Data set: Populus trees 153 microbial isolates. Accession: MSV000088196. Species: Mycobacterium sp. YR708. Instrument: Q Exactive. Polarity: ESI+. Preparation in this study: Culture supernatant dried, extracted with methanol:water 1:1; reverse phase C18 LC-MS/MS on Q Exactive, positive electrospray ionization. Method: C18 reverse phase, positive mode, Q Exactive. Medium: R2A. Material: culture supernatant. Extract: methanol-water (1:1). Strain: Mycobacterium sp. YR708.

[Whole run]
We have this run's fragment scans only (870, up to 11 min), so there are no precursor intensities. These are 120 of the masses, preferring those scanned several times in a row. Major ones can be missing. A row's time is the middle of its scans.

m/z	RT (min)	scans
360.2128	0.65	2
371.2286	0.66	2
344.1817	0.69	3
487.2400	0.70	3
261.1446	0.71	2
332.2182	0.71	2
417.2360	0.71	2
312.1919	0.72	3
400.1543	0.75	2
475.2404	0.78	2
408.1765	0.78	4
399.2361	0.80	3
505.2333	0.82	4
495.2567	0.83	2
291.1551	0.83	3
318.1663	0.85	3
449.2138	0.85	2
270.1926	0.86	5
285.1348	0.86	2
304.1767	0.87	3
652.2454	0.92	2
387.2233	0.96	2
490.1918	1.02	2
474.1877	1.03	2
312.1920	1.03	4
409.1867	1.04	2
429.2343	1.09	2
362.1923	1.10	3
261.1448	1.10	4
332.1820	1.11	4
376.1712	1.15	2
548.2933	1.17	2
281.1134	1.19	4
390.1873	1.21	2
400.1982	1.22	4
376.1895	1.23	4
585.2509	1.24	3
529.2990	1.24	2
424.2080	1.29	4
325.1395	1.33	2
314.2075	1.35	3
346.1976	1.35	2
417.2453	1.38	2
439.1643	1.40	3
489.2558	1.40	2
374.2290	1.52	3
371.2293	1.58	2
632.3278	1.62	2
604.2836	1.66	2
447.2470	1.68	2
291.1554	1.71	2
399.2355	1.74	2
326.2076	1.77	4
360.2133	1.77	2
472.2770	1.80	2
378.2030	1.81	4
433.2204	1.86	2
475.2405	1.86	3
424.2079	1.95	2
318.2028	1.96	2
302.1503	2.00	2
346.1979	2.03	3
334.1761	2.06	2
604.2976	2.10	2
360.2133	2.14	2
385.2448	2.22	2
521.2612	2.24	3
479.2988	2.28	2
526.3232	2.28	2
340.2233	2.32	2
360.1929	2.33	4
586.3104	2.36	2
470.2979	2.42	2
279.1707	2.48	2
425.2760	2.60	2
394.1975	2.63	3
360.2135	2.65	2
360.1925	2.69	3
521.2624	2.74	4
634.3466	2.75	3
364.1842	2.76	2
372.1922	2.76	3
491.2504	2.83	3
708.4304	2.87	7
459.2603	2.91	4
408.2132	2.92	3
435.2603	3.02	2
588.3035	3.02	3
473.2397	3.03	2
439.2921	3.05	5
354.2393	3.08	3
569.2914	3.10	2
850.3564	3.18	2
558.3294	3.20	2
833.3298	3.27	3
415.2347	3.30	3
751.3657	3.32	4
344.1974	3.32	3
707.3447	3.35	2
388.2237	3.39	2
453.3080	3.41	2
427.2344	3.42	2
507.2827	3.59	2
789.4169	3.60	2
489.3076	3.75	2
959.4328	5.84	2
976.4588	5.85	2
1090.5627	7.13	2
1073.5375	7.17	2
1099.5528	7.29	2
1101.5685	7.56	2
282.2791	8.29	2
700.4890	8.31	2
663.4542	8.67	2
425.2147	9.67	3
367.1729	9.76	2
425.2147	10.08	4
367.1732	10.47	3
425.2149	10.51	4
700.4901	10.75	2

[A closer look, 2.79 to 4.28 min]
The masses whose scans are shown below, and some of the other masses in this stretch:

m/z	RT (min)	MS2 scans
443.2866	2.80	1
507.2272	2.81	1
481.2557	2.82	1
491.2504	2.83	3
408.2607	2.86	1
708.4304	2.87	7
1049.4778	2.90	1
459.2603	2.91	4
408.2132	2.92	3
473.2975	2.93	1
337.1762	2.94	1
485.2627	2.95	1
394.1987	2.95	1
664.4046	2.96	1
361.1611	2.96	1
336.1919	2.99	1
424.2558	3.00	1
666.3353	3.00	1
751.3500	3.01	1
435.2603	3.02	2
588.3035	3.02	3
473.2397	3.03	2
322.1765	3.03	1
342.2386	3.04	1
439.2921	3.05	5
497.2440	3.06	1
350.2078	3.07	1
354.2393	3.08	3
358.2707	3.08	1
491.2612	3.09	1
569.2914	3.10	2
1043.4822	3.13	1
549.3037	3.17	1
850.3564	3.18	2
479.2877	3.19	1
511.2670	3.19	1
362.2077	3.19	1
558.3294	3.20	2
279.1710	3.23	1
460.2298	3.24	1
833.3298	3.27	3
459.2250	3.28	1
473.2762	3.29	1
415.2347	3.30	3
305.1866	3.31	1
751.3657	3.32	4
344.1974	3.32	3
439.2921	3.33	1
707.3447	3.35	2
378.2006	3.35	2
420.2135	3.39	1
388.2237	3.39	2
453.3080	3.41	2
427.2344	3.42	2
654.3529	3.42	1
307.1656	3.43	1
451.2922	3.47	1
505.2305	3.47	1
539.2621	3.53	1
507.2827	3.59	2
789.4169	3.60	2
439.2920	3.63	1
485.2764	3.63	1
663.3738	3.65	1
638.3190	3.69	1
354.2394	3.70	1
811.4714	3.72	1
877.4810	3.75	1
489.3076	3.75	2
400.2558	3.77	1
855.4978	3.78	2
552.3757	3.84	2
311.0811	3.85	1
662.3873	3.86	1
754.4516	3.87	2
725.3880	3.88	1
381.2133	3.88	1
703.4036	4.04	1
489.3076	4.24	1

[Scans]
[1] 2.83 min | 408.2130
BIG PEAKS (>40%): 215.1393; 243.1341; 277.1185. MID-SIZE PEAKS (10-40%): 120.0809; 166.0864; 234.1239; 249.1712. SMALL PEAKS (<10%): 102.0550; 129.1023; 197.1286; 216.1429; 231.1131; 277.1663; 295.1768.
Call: Likely formula C20H29N3O6 ([M+H]+, ion C20H30N3O6+).
Peak assignments: 277.1185 = C14H17N2O4+; 243.1341 = C11H19N2O4+; 234.1239 = C12H16N3O2+; 231.1131 = C13H15N2O2+; 215.1393 = C10H19N2O3+; 197.1286 = C10H17N2O2+; 166.0864 = C9H12NO2+; 102.0550 = C4H8NO2+

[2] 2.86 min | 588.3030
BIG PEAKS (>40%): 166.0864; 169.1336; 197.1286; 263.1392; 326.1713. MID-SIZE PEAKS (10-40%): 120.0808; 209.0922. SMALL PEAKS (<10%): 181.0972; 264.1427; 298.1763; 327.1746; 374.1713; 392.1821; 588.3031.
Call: [M+H]+ of C29H41N5O8; probably CC(C)C(NC(=O)C1CCCN1)C(=O)NC(CCC(=O)O)C(=O)N1CCCC1C(=O)NC(Cc1ccccc1)C(=O)O or a near isomer. Class: Polypeptides.
Peak assignments: 588.3031 = precursor; 392.1821 = C19H26N3O6+; 374.1713 = C19H24N3O5+; 326.1713 = C15H24N3O5+; 298.1763 = C14H24N3O4+; 263.1392 = C14H19N2O3+; 209.0922 = C10H13N2O3+; 197.1286 = C10H17N2O2+; 181.0972 = C9H13N2O2+; 169.1336 = C9H17N2O+; 166.0864 = C9H12NO2+

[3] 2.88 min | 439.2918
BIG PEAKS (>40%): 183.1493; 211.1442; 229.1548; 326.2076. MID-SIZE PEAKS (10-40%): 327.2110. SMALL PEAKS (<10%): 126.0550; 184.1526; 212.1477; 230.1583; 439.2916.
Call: Likely formula C22H38N4O5 ([M+H]+, ion C22H39N4O5+). Class: Polypeptides.
Ranked candidates for C22H38N4O5 [M+H]+: CC(C)CC(N)C(=O)N1CCCC1C(=O)N1CCCC1C(=O)NC(CC(C)C)C(=O)O 0.09; CCC(C)C(N)C(=O)N1CCCC1C(=O)N1CCCC1C(=O)NC(CC(C)C)C(=O)O (in silico) 0.07; CCC(C)C(NC(=O)C1CCCN1C(=O)C1CCCN1C(=O)C(N)CC(C)C)C(=O)O (in silico) 0.04; CCC(C)C(N)C(=O)N1CCCC1C(=O)N1CCCC1C(=O)NC(C(=O)O)C(C)CC (in silico) 0.04; none of these 0.76
Peak assignments: 439.2916 = precursor; 326.2076 = C16H28N3O4+; 229.1548 = C11H21N2O3+; 211.1442 = C11H19N2O2+; 183.1493 = C10H19N2O+; 126.0550 = C6H8NO2+

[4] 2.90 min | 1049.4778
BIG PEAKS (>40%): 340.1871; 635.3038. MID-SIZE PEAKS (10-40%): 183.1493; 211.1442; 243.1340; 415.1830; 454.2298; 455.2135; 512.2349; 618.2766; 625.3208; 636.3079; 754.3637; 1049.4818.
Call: Unknown.

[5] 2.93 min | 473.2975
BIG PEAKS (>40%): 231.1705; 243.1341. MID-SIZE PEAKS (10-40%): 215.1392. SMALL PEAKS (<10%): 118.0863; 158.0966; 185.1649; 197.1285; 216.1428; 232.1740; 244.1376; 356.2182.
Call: Likely formula C22H40N4O7 ([M+H]+, ion C22H41N4O7+).
Peak assignments: 356.2182 = C17H30N3O5+; 243.1341 = C11H19N2O4+; 231.1705 = C11H23N2O3+; 215.1392 = C10H19N2O3+; 118.0863 = C5H12NO2+

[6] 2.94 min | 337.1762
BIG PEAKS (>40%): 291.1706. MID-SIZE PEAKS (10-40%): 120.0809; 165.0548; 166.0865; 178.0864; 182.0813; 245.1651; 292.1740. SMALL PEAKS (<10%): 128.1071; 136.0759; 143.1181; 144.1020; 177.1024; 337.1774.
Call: Likely formula C17H24N2O5 ([M+H]+, ion C17H25N2O5+). Class: Carboxylic acids and derivatives.
Peak assignments: 337.1774 = precursor; 291.1706 = C16H23N2O3+ loss of CH2O2; 245.1651 = C15H21N2O+ loss of C2H4O4; 182.0813 = C9H12NO3+; 178.0864 = C10H12NO2+; 177.1024 = C10H13N2O+; 166.0865 = C9H12NO2+; 165.0548 = C9H9O3+; 144.1020 = C7H14NO2+; 143.1181 = C7H15N2O+; 136.0759 = C8H10NO+; 128.1071 = C7H14NO+

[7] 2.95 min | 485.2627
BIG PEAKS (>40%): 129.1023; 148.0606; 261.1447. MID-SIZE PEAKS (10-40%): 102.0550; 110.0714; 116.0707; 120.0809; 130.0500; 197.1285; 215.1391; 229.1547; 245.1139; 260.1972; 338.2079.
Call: Likely formula C22H36N4O8 ([M+H]+, ion C22H37N4O8+). A better scan would help confirm this.
Peak assignments: 338.2079 = C17H28N3O4+; 261.1447 = C11H21N2O5+; 260.1972 = C12H26N3O3+; 245.1139 = C10H17N2O5+; 229.1547 = C11H21N2O3+; 215.1391 = C10H19N2O3+; 197.1285 = C10H17N2O2+; 148.0606 = C5H10NO4+; 130.0500 = C5H8NO3+; 116.0707 = C5H10NO2+; 110.0714 = C5H8N3+; 102.0550 = C4H8NO2+

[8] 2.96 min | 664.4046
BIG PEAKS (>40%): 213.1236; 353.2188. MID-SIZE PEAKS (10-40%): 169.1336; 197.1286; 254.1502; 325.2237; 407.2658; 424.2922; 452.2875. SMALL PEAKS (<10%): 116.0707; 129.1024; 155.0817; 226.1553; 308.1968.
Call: Likely formula C32H53N7O8 ([M+H]+, ion C32H54N7O8+). Class: Polypeptides.
Peak assignments: 452.2875 = C22H38N5O5+; 353.2188 = C17H29N4O4+; 308.1968 = C16H26N3O3+; 254.1502 = C12H20N3O3+; 226.1553 = C11H20N3O2+; 213.1236 = C10H17N2O3+; 197.1286 = C10H17N2O2+; 169.1336 = C9H17N2O+; 155.0817 = C7H11N2O2+; 116.0707 = C5H10NO2+

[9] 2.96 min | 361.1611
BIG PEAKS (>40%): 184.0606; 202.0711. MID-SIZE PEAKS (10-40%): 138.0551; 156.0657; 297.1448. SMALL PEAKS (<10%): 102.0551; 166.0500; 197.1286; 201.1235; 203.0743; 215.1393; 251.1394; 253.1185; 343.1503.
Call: Likely formula C15H24N2O8 ([M+H]+, ion C15H25N2O8+). Class: Carboxylic acids and derivatives.
Peak assignments: 343.1503 = C15H23N2O7+ loss of H2O; 297.1448 = C14H21N2O5+ loss of CH2O2 + H2O; 253.1185 = C12H17N2O4+; 251.1394 = C13H19N2O3+; 215.1393 = C10H19N2O3+; 202.0711 = C8H12NO5+; 201.1235 = C9H17N2O3+; 197.1286 = C10H17N2O2+; 184.0606 = C8H10NO4+; 166.0500 = C8H8NO3+; 156.0657 = C7H10NO3+; 138.0551 = C7H8NO2+; 102.0551 = C4H8NO2+

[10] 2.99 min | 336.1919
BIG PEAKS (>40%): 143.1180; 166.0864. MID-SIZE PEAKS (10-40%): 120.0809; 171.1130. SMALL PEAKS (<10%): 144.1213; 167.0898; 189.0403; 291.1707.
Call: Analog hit: Valylphenylalanine | CC(C)C(N)C(=O)NC(Cc1ccccc1)C(=O)O | [M+H]+ | delta +71.0371 | +C3H5NO. Likely C17H25N3O4, observed as [M+H]+. The formula is firmer than the structure.
Peak assignments: 166.0864 = C9H12NO2+; 143.1180 = C7H15N2O+

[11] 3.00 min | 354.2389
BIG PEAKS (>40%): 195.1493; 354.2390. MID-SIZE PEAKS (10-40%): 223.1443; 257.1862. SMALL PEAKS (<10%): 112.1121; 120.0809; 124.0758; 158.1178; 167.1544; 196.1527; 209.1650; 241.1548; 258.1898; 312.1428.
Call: Likely formula C18H31N3O4 ([M+H]+, ion C18H32N3O4+). Class: Carboxylic acids and derivatives.
Peak assignments: 354.2390 = precursor; 257.1862 = C13H25N2O3+ loss of C5H7NO; 241.1548 = C12H21N2O3+; 223.1443 = C12H19N2O2+; 209.1650 = C12H21N2O+; 195.1493 = C11H19N2O+; 167.1544 = C10H19N2+; 158.1178 = C8H16NO2+

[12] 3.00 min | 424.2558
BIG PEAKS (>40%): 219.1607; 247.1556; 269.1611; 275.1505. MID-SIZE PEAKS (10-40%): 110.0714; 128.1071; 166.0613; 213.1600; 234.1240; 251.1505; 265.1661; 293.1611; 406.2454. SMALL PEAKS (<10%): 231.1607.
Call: Likely formula C20H33N5O5 ([M+H]+, ion C20H34N5O5+). Class: Polypeptides.
Peak assignments: 406.2454 = C20H32N5O4+ loss of H2O; 293.1611 = C14H21N4O3+; 275.1505 = C14H19N4O2+; 269.1611 = C12H21N4O3+; 265.1661 = C13H21N4O2+; 251.1505 = C12H19N4O2+; 247.1556 = C13H19N4O+; 234.1240 = C12H16N3O2+; 231.1607 = C13H19N4+; 219.1607 = C12H19N4+; 213.1600 = C11H21N2O2+; 166.0613 = C7H8N3O2+; 128.1071 = C7H14NO+; 110.0714 = C5H8N3+

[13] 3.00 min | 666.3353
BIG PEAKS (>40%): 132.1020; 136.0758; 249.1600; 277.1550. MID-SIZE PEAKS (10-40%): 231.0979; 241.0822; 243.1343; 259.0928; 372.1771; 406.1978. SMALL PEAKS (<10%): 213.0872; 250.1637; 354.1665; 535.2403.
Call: Likely formula C31H47N5O11 ([M+H]+, ion C31H48N5O11+). Class: Polypeptides.
Peak assignments: 535.2403 = C25H35N4O9+; 406.1978 = C20H28N3O6+; 372.1771 = C16H26N3O7+; 354.1665 = C16H24N3O6+; 277.1550 = C15H21N2O3+; 259.0928 = C10H15N2O6+; 249.1600 = C14H21N2O2+; 243.1343 = C11H19N2O4+; 241.0822 = C10H13N2O5+; 231.0979 = C9H15N2O5+; 213.0872 = C9H13N2O4+; 136.0758 = C8H10NO+; 132.1020 = C6H14NO2+

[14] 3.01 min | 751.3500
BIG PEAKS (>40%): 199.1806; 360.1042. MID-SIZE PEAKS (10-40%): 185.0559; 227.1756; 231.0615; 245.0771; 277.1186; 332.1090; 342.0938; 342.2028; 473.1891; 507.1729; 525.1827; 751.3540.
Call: Likely formula C34H50N6O13 ([M+H]+, ion C34H51N6O13+). Class: Carboxylic acids and derivatives.
Peak assignments: 751.3540 = precursor; 525.1827 = C22H29N4O11+; 507.1729 = C22H27N4O10+; 473.1891 = C19H29N4O10+; 360.1042 = C13H18N3O9+; 342.2028 = C16H28N3O5+; 342.0938 = C13H16N3O8+; 332.1090 = C12H18N3O8+; 277.1186 = C14H17N2O4+; 245.0771 = C9H13N2O6+; 231.0615 = C8H11N2O6+; 227.1756 = C12H23N2O2+; 199.1806 = C11H23N2O+; 185.0559 = C7H9N2O4+

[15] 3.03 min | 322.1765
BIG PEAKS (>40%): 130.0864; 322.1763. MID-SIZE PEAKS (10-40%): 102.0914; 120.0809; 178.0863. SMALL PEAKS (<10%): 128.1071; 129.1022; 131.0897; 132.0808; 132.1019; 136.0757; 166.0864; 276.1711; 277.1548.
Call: Ion formula C16H24N3O4+; adduct and structure open.
Peak assignments: 322.1763 = precursor; 277.1548 = C15H21N2O3+ loss of CH3NO; 178.0863 = C10H12NO2+; 132.1019 = C6H14NO2+; 132.0808 = C9H10N+; 130.0864 = C6H12NO2+; 128.1071 = C7H14NO+; 102.0914 = C5H12NO+

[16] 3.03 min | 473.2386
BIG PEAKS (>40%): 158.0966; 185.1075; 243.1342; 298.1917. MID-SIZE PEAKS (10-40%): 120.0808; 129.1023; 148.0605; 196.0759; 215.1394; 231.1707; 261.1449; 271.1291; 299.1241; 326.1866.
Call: Likely formula C24H32N4O6 ([M+H]+, ion C24H33N4O6+).
Peak assignments: 326.1866 = C19H24N3O2+; 299.1241 = C13H19N2O6+; 298.1917 = C18H24N3O+; 271.1291 = C12H19N2O5+; 261.1449 = C11H21N2O5+; 243.1342 = C11H19N2O4+; 231.1707 = C11H23N2O3+; 215.1394 = C10H19N2O3+; 196.0759 = C13H10NO+; 185.1075 = C12H13N2+; 158.0966 = C11H12N+; 148.0605 = C5H10NO4+

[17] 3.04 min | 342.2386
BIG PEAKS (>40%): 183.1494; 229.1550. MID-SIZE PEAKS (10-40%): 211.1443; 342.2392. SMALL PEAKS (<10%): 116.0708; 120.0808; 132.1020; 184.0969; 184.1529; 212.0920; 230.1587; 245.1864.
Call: diprotin A, CCC(C)C(N)C(=O)N1CCCC1C(=O)NC(C(=O)O)C(C)CC or a close isomer (C17H31N3O4, [M+H]+). Class: Carboxylic acids and derivatives.
Ranked candidates for C17H31N3O4 [M+H]+: diprotin A, CCC(C)C(N)C(=O)N1CCCC1C(=O)NC(C(=O)O)C(C)CC 0.19; Leu-Pro-Ile, CCC(C)C(NC(=O)C1CCCN1C(=O)C(N)CC(C)C)C(=O)O 0.07; Ile-Pro-Leu, CCC(C)C(N)C(=O)N1CCCC1C(=O)NC(CC(C)C)C(=O)O 0.06; Leu-Pro-Leu, CC(C)CC(N)C(=O)N1CCCC1C(=O)NC(CC(C)C)C(=O)O 0.05; none of these 0.63
Peak assignments: 342.2392 = precursor; 245.1864 = C12H25N2O3+ loss of C5H7NO; 229.1550 = C11H21N2O3+; 212.0920 = C10H14NO4+; 211.1443 = C11H19N2O2+; 184.0969 = C9H14NO3+; 183.1494 = C10H19N2O+; 132.1020 = C6H14NO2+

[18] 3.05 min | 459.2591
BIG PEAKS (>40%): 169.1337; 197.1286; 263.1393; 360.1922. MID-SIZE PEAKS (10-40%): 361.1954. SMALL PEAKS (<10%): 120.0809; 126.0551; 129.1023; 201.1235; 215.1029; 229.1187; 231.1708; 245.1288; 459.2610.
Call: Likely formula C24H34N4O5 ([M+H]+, ion C24H35N4O5+). Class: Polypeptides.
Ranked candidates for C24H34N4O5 [M+H]+: CC(C)C(N)C(=O)N1CCCC1C(=O)N1CCCC1C(=O)NC(Cc1ccccc1)C(=O)O (in silico) 0.23; none of these 0.77
Peak assignments: 459.2610 = precursor; 360.1922 = C19H26N3O4+ loss of C5H9NO; 263.1393 = C14H19N2O3+; 245.1288 = C14H17N2O2+; 231.1708 = C11H23N2O3+; 229.1187 = C10H17N2O4+; 215.1029 = C9H15N2O4+; 201.1235 = C9H17N2O3+; 197.1286 = C10H17N2O2+; 169.1337 = C9H17N2O+; 126.0551 = C6H8NO2+

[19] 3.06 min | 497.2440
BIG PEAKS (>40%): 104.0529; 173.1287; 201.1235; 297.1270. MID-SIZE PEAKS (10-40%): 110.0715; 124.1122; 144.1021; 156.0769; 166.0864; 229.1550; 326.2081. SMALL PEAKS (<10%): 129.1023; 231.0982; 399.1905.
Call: Likely formula C23H36N4O6S ([M+H]+, ion C23H37N4O6S+).
Peak assignments: 399.1905 = C22H27N2O5+; 326.2081 = C16H28N3O4+; 297.1270 = C14H21N2O3S+; 231.0982 = C9H15N2O5+; 229.1550 = C11H21N2O3+; 201.1235 = C9H17N2O3+; 173.1287 = C8H17N2O2+; 166.0864 = C9H12NO2+; 156.0769 = C6H10N3O2+; 144.1021 = C7H14NO2+; 124.1122 = C8H14N+; 110.0715 = C5H8N3+; 104.0529 = C4H10NS+

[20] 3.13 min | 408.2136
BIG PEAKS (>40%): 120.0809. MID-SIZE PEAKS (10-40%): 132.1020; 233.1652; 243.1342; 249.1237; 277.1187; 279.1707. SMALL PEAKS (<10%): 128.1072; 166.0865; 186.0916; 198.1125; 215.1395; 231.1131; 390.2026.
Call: [M+H]+ of C20H29N3O6; a weak lead is Glu-Leu-Phe, CC(C)CC(NC(=O)C(N)CCC(=O)O)C(=O)NC(Cc1ccccc1)C(=O)O or something close to it.
Peak assignments: 390.2026 = C20H28N3O5+ loss of H2O; 279.1707 = C15H23N2O3+; 277.1187 = C14H17N2O4+; 249.1237 = C13H17N2O3+; 243.1342 = C11H19N2O4+; 233.1652 = C14H21N2O+; 231.1131 = C13H15N2O2+; 215.1395 = C10H19N2O3+; 198.1125 = C10H16NO3+; 186.0916 = C12H12NO+; 166.0865 = C9H12NO2+; 132.1020 = C6H14NO2+; 128.1072 = C7H14NO+

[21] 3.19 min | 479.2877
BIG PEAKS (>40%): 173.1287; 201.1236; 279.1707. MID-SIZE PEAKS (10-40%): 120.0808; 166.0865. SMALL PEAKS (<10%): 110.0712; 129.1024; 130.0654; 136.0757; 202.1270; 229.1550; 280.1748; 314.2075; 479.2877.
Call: Likely formula C24H38N4O6 ([M+H]+, ion C24H39N4O6+). Class: Polypeptides.
Peak assignments: 479.2877 = precursor; 314.2075 = C15H28N3O4+; 279.1707 = C15H23N2O3+; 229.1550 = C11H21N2O3+; 201.1236 = C9H17N2O3+; 173.1287 = C8H17N2O2+; 166.0865 = C9H12NO2+; 136.0757 = C8H10NO+; 130.0654 = C9H8N+; 110.0712 = C5H8N3+

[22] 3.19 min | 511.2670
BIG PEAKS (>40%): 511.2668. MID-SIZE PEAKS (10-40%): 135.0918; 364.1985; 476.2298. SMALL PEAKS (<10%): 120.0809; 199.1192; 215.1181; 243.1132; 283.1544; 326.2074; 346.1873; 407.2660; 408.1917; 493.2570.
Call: Likely formula C26H34N6O5 ([M+H]+, ion C26H35N6O5+). Class: Polypeptides.
Peak assignments: 511.2668 = precursor; 493.2570 = C26H33N6O4+ loss of H2O; 476.2298 = C26H30N5O4+ loss of H2O + NH3; 408.1917 = C23H26N3O4+; 364.1985 = C17H26N5O4+; 346.1873 = C17H24N5O3+; 326.2074 = C16H28N3O4+; 243.1132 = C14H15N2O2+; 215.1181 = C13H15N2O+; 199.1192 = C8H15N4O2+; 135.0918 = C8H11N2+

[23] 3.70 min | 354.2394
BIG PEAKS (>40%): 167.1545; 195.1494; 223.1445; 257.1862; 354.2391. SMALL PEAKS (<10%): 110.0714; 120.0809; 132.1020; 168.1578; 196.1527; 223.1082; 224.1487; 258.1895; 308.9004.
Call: Likely formula C18H31N3O4 ([M+H]+, ion C18H32N3O4+). Class: Carboxylic acids and derivatives.
Peak assignments: 354.2391 = precursor; 257.1862 = C13H25N2O3+ loss of C5H7NO; 223.1445 = C12H19N2O2+; 223.1082 = C11H15N2O3+; 195.1494 = C11H19N2O+; 167.1545 = C10H19N2+; 110.0714 = C5H8N3+

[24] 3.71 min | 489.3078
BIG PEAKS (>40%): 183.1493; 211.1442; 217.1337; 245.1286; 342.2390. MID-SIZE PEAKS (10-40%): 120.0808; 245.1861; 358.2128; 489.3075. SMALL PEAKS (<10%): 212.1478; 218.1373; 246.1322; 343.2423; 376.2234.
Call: Likely formula C26H40N4O5 ([M+H]+, ion C26H41N4O5+). Class: Polypeptides.
Peak assignments: 489.3075 = precursor; 376.2234 = C20H30N3O4+; 358.2128 = C20H28N3O3+; 342.2390 = C17H32N3O4+; 245.1861 = C12H25N2O3+; 245.1286 = C14H17N2O2+; 217.1337 = C13H17N2O+; 211.1442 = C11H19N2O2+; 183.1493 = C10H19N2O+

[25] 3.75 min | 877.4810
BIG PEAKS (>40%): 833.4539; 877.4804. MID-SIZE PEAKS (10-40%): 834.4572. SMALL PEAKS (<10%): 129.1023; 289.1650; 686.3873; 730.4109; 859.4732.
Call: Likely formula C43H66N8O10 ([M+Na]+, ion C43H66N8NaO10+).
Peak assignments: 877.4804 = precursor; 730.4109 = C34H57N7NaO9+

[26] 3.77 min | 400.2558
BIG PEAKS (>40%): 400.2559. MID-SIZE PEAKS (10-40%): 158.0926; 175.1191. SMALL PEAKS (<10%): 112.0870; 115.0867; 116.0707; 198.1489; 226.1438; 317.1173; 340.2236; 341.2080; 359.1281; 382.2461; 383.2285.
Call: Likely formula C18H33N5O5 ([M+H]+, ion C18H34N5O5+). Class: Carboxylic acids and derivatives.
Peak assignments: 400.2559 = precursor; 383.2285 = C18H31N4O5+ loss of NH3; 382.2461 = C18H32N5O4+ loss of H2O; 341.2080 = C17H29N2O5+ loss of CH5N3; 340.2236 = C17H30N3O4+ loss of CH4N2O; 226.1438 = C12H20NO3+; 198.1489 = C11H20NO2+; 175.1191 = C6H15N4O2+; 158.0926 = C6H12N3O2+; 116.0707 = C5H10NO2+; 115.0867 = C5H11N2O+; 112.0870 = C5H10N3+

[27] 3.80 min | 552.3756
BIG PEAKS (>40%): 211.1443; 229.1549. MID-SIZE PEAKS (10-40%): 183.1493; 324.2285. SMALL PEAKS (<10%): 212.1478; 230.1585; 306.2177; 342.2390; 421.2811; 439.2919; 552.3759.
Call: Likely formula C28H49N5O6 ([M+H]+, ion C28H50N5O6+). Class: Carboxylic acids and derivatives.
Ranked candidates for C28H49N5O6 [M+H]+: CC(C)CC(N)C(=O)N1CCCC1C(=O)NC(CC(C)C)C(=O)N1CCCC1C(=O)NC(CC(C)C)C(=O)O 0.33; CCC(C)C(N)C(=O)N1CCCC1C(=O)NC(C(=O)N1CCCC1C(=O)NC(C(=O)O)C(C)CC)C(C)CC (in silico) 0.10; none of these 0.57
Peak assignments: 552.3759 = precursor; 342.2390 = C17H32N3O4+; 324.2285 = C17H30N3O3+; 229.1549 = C11H21N2O3+; 211.1443 = C11H19N2O2+; 183.1493 = C10H19N2O+

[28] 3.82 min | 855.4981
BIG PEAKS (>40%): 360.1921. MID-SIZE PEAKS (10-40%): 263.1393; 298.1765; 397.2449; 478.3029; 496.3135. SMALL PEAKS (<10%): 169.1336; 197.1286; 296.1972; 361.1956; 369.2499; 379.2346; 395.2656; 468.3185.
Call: Comes out with scan 25, and the two masses fit one molecule, C43H66N8O10, as [M+Na]+ there and [M+H]+ here. [M+H]+ of C43H66N8O10; a weak lead is CC(C)C(NC(=O)C(NC(=O)C1CCCN1C(=O)C(N)C(C)O)C(C)C)C(=O)NC(C(=O)N1CCCC1C(=O)N1CCCC1C(=O)NC(Cc1ccccc1)C(=O)O)C(C)C or something close to it. Class: Polypeptides.
Peak assignments: 298.1765 = C14H24N3O4+; 296.1972 = C15H26N3O3+; 263.1393 = C14H19N2O3+; 197.1286 = C10H17N2O2+; 169.1336 = C9H17N2O+

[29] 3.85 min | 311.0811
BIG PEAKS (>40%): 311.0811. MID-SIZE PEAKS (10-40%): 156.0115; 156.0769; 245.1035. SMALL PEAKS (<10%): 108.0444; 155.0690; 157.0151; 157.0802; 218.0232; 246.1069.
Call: Neutral formula C12H14N4O4S ([M+H]+); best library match Sulfadimethoxine, SMILES c1(S(=O)(=O)Nc2cc(OC)nc(OC)n2)ccc(N)cc1. (Benzenoids / Benzene and substituted derivatives).
Peak assignments: 311.0811 = precursor; 245.1035 = C12H13N4O2+ loss of H2O2S; 218.0232 = C6H8N3O4S+ loss of C6H7N; 156.0769 = C6H10N3O2+; 156.0115 = C6H6NO2S+; 108.0444 = C6H6NO+

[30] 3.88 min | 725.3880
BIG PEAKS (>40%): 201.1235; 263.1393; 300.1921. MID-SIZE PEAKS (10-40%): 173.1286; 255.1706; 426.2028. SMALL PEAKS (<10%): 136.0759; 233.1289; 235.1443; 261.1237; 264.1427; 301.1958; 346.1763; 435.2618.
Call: Likely formula C37H52N6O9 ([M+H]+, ion C37H53N6O9+). Class: Carboxylic acids and derivatives.
Ranked candidates for C37H52N6O9 [M+H]+: CC(C)CC(NC(=O)C(N)CO)C(=O)NC(C(=O)NC(Cc1ccc(O)cc1)C(=O)N1CCCC1C(=O)NC(Cc1ccccc1)C(=O)O)C(C)C (in silico) 0.10; none of these 0.90
Peak assignments: 426.2028 = C23H28N3O5+; 300.1921 = C14H26N3O4+; 263.1393 = C14H19N2O3+; 261.1237 = C14H17N2O3+; 255.1706 = C13H23N2O3+; 235.1443 = C13H19N2O2+; 233.1289 = C13H17N2O2+; 201.1235 = C9H17N2O3+; 173.1286 = C8H17N2O2+; 136.0759 = C8H10NO+

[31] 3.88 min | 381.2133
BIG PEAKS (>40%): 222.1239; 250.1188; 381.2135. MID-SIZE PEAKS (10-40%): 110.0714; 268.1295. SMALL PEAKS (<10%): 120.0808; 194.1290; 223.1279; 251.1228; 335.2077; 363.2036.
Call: Likely formula C18H28N4O5 ([M+H]+, ion C18H29N4O5+). Class: Carboxylic acids and derivatives.
Peak assignments: 381.2135 = precursor; 363.2036 = C18H27N4O4+ loss of H2O; 268.1295 = C12H18N3O4+; 250.1188 = C12H16N3O3+; 222.1239 = C11H16N3O2+; 110.0714 = C5H8N3+

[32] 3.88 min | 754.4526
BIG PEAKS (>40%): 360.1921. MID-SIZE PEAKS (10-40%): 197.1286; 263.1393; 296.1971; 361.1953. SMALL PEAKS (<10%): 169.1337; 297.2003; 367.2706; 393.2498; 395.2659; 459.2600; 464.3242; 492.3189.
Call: Ion formula C39H60N7O8+; adduct and structure open. Class: Polypeptides.
Peak assignments: 296.1971 = C15H26N3O3+; 263.1393 = C14H19N2O3+; 197.1286 = C10H17N2O2+; 169.1337 = C9H17N2O+

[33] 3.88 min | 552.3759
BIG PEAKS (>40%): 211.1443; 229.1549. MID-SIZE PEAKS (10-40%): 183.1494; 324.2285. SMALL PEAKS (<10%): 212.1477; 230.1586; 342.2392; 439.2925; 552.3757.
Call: Likely formula C28H49N5O6 ([M+H]+, ion C28H50N5O6+). Class: Carboxylic acids and derivatives.
Ranked candidates for C28H49N5O6 [M+H]+: CC(C)CC(N)C(=O)N1CCCC1C(=O)NC(CC(C)C)C(=O)N1CCCC1C(=O)NC(CC(C)C)C(=O)O 0.33; CCC(C)C(N)C(=O)N1CCCC1C(=O)NC(C(=O)N1CCCC1C(=O)NC(C(=O)O)C(C)CC)C(C)CC (in silico) 0.10; none of these 0.57
Peak assignments: 552.3757 = precursor; 342.2392 = C17H32N3O4+; 324.2285 = C17H30N3O3+; 229.1549 = C11H21N2O3+; 211.1443 = C11H19N2O2+; 183.1494 = C10H19N2O+

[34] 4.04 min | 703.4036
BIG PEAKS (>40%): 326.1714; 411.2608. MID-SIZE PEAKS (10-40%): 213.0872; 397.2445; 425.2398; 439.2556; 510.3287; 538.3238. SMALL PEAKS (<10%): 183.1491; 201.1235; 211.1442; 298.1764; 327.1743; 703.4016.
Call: Likely formula C35H54N6O9 ([M+H]+, ion C35H55N6O9+).
Peak assignments: 703.4016 = precursor; 538.3238 = C26H44N5O7+; 510.3287 = C25H44N5O6+; 439.2556 = C21H35N4O6+; 425.2398 = C20H33N4O6+; 326.1714 = C15H24N3O5+; 298.1764 = C14H24N3O4+; 213.0872 = C9H13N2O4+; 211.1442 = C11H19N2O2+; 201.1235 = C9H17N2O3+; 183.1491 = C10H19N2O+

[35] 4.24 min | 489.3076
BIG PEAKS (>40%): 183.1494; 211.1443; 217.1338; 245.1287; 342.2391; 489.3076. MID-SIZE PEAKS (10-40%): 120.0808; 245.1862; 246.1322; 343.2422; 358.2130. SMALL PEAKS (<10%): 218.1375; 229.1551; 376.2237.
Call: Likely formula C26H40N4O5 ([M+H]+, ion C26H41N4O5+). Class: Polypeptides.
Peak assignments: 489.3076 = precursor; 376.2237 = C20H30N3O4+; 358.2130 = C20H28N3O3+; 342.2391 = C17H32N3O4+; 245.1862 = C12H25N2O3+; 245.1287 = C14H17N2O2+; 229.1551 = C11H21N2O3+; 217.1338 = C13H17N2O+; 211.1443 = C11H19N2O2+; 183.1494 = C10H19N2O+

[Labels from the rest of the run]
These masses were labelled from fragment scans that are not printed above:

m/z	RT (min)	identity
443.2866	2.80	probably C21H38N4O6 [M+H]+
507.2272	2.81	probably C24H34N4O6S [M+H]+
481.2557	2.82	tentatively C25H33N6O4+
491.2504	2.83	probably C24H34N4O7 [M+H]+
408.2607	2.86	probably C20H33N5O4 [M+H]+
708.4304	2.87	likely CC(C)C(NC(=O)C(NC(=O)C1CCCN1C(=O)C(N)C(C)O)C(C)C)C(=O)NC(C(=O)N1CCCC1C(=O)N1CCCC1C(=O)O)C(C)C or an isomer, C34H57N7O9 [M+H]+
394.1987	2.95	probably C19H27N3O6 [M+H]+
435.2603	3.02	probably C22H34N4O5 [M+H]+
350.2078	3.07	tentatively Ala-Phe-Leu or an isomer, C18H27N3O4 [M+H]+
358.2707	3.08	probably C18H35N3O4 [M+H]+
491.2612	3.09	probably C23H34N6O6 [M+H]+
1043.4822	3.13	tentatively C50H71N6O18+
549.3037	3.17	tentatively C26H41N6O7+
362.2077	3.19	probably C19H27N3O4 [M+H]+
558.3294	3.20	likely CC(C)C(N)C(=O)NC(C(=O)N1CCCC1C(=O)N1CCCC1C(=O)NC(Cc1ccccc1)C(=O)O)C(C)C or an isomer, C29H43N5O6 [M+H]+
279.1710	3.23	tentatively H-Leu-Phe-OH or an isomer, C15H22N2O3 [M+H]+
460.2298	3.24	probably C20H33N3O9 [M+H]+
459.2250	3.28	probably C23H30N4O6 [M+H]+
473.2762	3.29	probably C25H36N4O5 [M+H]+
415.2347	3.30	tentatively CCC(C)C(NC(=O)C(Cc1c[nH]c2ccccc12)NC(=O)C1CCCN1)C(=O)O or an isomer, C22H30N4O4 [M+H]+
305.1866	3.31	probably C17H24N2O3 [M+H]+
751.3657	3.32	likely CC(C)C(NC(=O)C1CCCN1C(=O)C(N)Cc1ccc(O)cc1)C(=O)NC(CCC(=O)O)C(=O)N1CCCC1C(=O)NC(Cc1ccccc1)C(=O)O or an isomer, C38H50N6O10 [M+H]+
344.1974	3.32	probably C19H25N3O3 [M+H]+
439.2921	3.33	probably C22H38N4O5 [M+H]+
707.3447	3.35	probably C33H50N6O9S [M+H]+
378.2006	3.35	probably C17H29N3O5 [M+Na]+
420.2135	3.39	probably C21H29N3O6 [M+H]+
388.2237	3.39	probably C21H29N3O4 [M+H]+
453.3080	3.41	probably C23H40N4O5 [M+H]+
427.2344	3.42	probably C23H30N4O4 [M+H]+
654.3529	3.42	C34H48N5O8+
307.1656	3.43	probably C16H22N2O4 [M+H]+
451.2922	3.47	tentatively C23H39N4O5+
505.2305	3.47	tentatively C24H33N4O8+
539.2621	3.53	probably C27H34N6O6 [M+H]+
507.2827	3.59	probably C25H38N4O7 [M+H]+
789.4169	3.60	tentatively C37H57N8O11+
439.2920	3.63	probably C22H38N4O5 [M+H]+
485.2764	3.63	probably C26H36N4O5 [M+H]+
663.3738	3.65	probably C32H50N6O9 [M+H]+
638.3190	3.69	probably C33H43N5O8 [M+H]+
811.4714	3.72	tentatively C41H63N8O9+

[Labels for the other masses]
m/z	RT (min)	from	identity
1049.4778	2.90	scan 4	not assigned
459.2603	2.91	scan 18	probably C24H34N4O5 [M+H]+
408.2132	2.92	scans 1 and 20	tentatively Glu-Leu-Phe or an isomer, C20H29N3O6 [M+H]+
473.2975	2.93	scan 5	probably C22H40N4O7 [M+H]+
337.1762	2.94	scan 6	probably C17H24N2O5 [M+H]+
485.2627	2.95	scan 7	probably C22H36N4O8 [M+H]+
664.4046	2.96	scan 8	probably C32H53N7O8 [M+H]+
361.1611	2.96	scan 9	probably C15H24N2O8 [M+H]+
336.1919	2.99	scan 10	probably C17H25N3O4 [M+H]+
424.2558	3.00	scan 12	probably C20H33N5O5 [M+H]+
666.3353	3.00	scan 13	probably C31H47N5O11 [M+H]+
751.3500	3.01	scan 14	probably C34H50N6O13 [M+H]+
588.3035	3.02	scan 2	likely CC(C)C(NC(=O)C1CCCN1)C(=O)NC(CCC(=O)O)C(=O)N1CCCC1C(=O)NC(Cc1ccccc1)C(=O)O or an isomer, C29H41N5O8 [M+H]+
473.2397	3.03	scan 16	probably C24H32N4O6 [M+H]+
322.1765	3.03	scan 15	C16H24N3O4+
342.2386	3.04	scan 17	diprotin A or an isomer, C17H31N3O4 [M+H]+
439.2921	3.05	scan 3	probably C22H38N4O5 [M+H]+
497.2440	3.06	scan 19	probably C23H36N4O6S [M+H]+
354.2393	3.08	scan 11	probably C18H31N3O4 [M+H]+
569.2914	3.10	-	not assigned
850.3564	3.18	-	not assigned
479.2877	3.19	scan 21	probably C24H38N4O6 [M+H]+
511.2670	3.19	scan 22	probably C26H34N6O5 [M+H]+
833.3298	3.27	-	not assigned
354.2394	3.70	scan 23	probably C18H31N3O4 [M+H]+
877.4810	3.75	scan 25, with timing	probably [M+Na]+ of the molecule that gives 855.4978 (C43H66N8O10)
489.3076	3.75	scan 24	probably C26H40N4O5 [M+H]+
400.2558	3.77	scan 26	probably C18H33N5O5 [M+H]+
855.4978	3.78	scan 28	tentatively CC(C)C(NC(=O)C(NC(=O)C1CCCN1C(=O)C(N)C(C)O)C(C)C)C(=O)NC(C(=O)N1CCCC1C(=O)N1CCCC1C(=O)NC(Cc1ccccc1)C(=O)O)C(C)C or an isomer, C43H66N8O10 [M+H]+
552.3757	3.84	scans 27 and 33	probably C28H49N5O6 [M+H]+
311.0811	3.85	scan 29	putatively Sulfadimethoxine, C12H14N4O4S [M+H]+, often an added standard
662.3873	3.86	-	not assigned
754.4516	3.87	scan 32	C39H60N7O8+
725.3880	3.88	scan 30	probably C37H52N6O9 [M+H]+
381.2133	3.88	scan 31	probably C18H28N4O5 [M+H]+
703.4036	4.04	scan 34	probably C35H54N6O9 [M+H]+
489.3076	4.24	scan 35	probably C26H40N4O5 [M+H]+

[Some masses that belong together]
- At 3.78 min, 2 masses probably come from one molecule, tentatively CC(C)C(NC(=O)C(NC(=O)C1CCCN1C(=O)C(N)C(C)O)C(C)C)C(=O)NC(C(=O)N1CCCC1C(=O)N1CCCC1C(=O)NC(Cc1ccccc1)C(=O)O)C(C)C or an isomer (C43H66N8O10): 855.4978 [M+H]+ and 877.4810 [M+Na]+.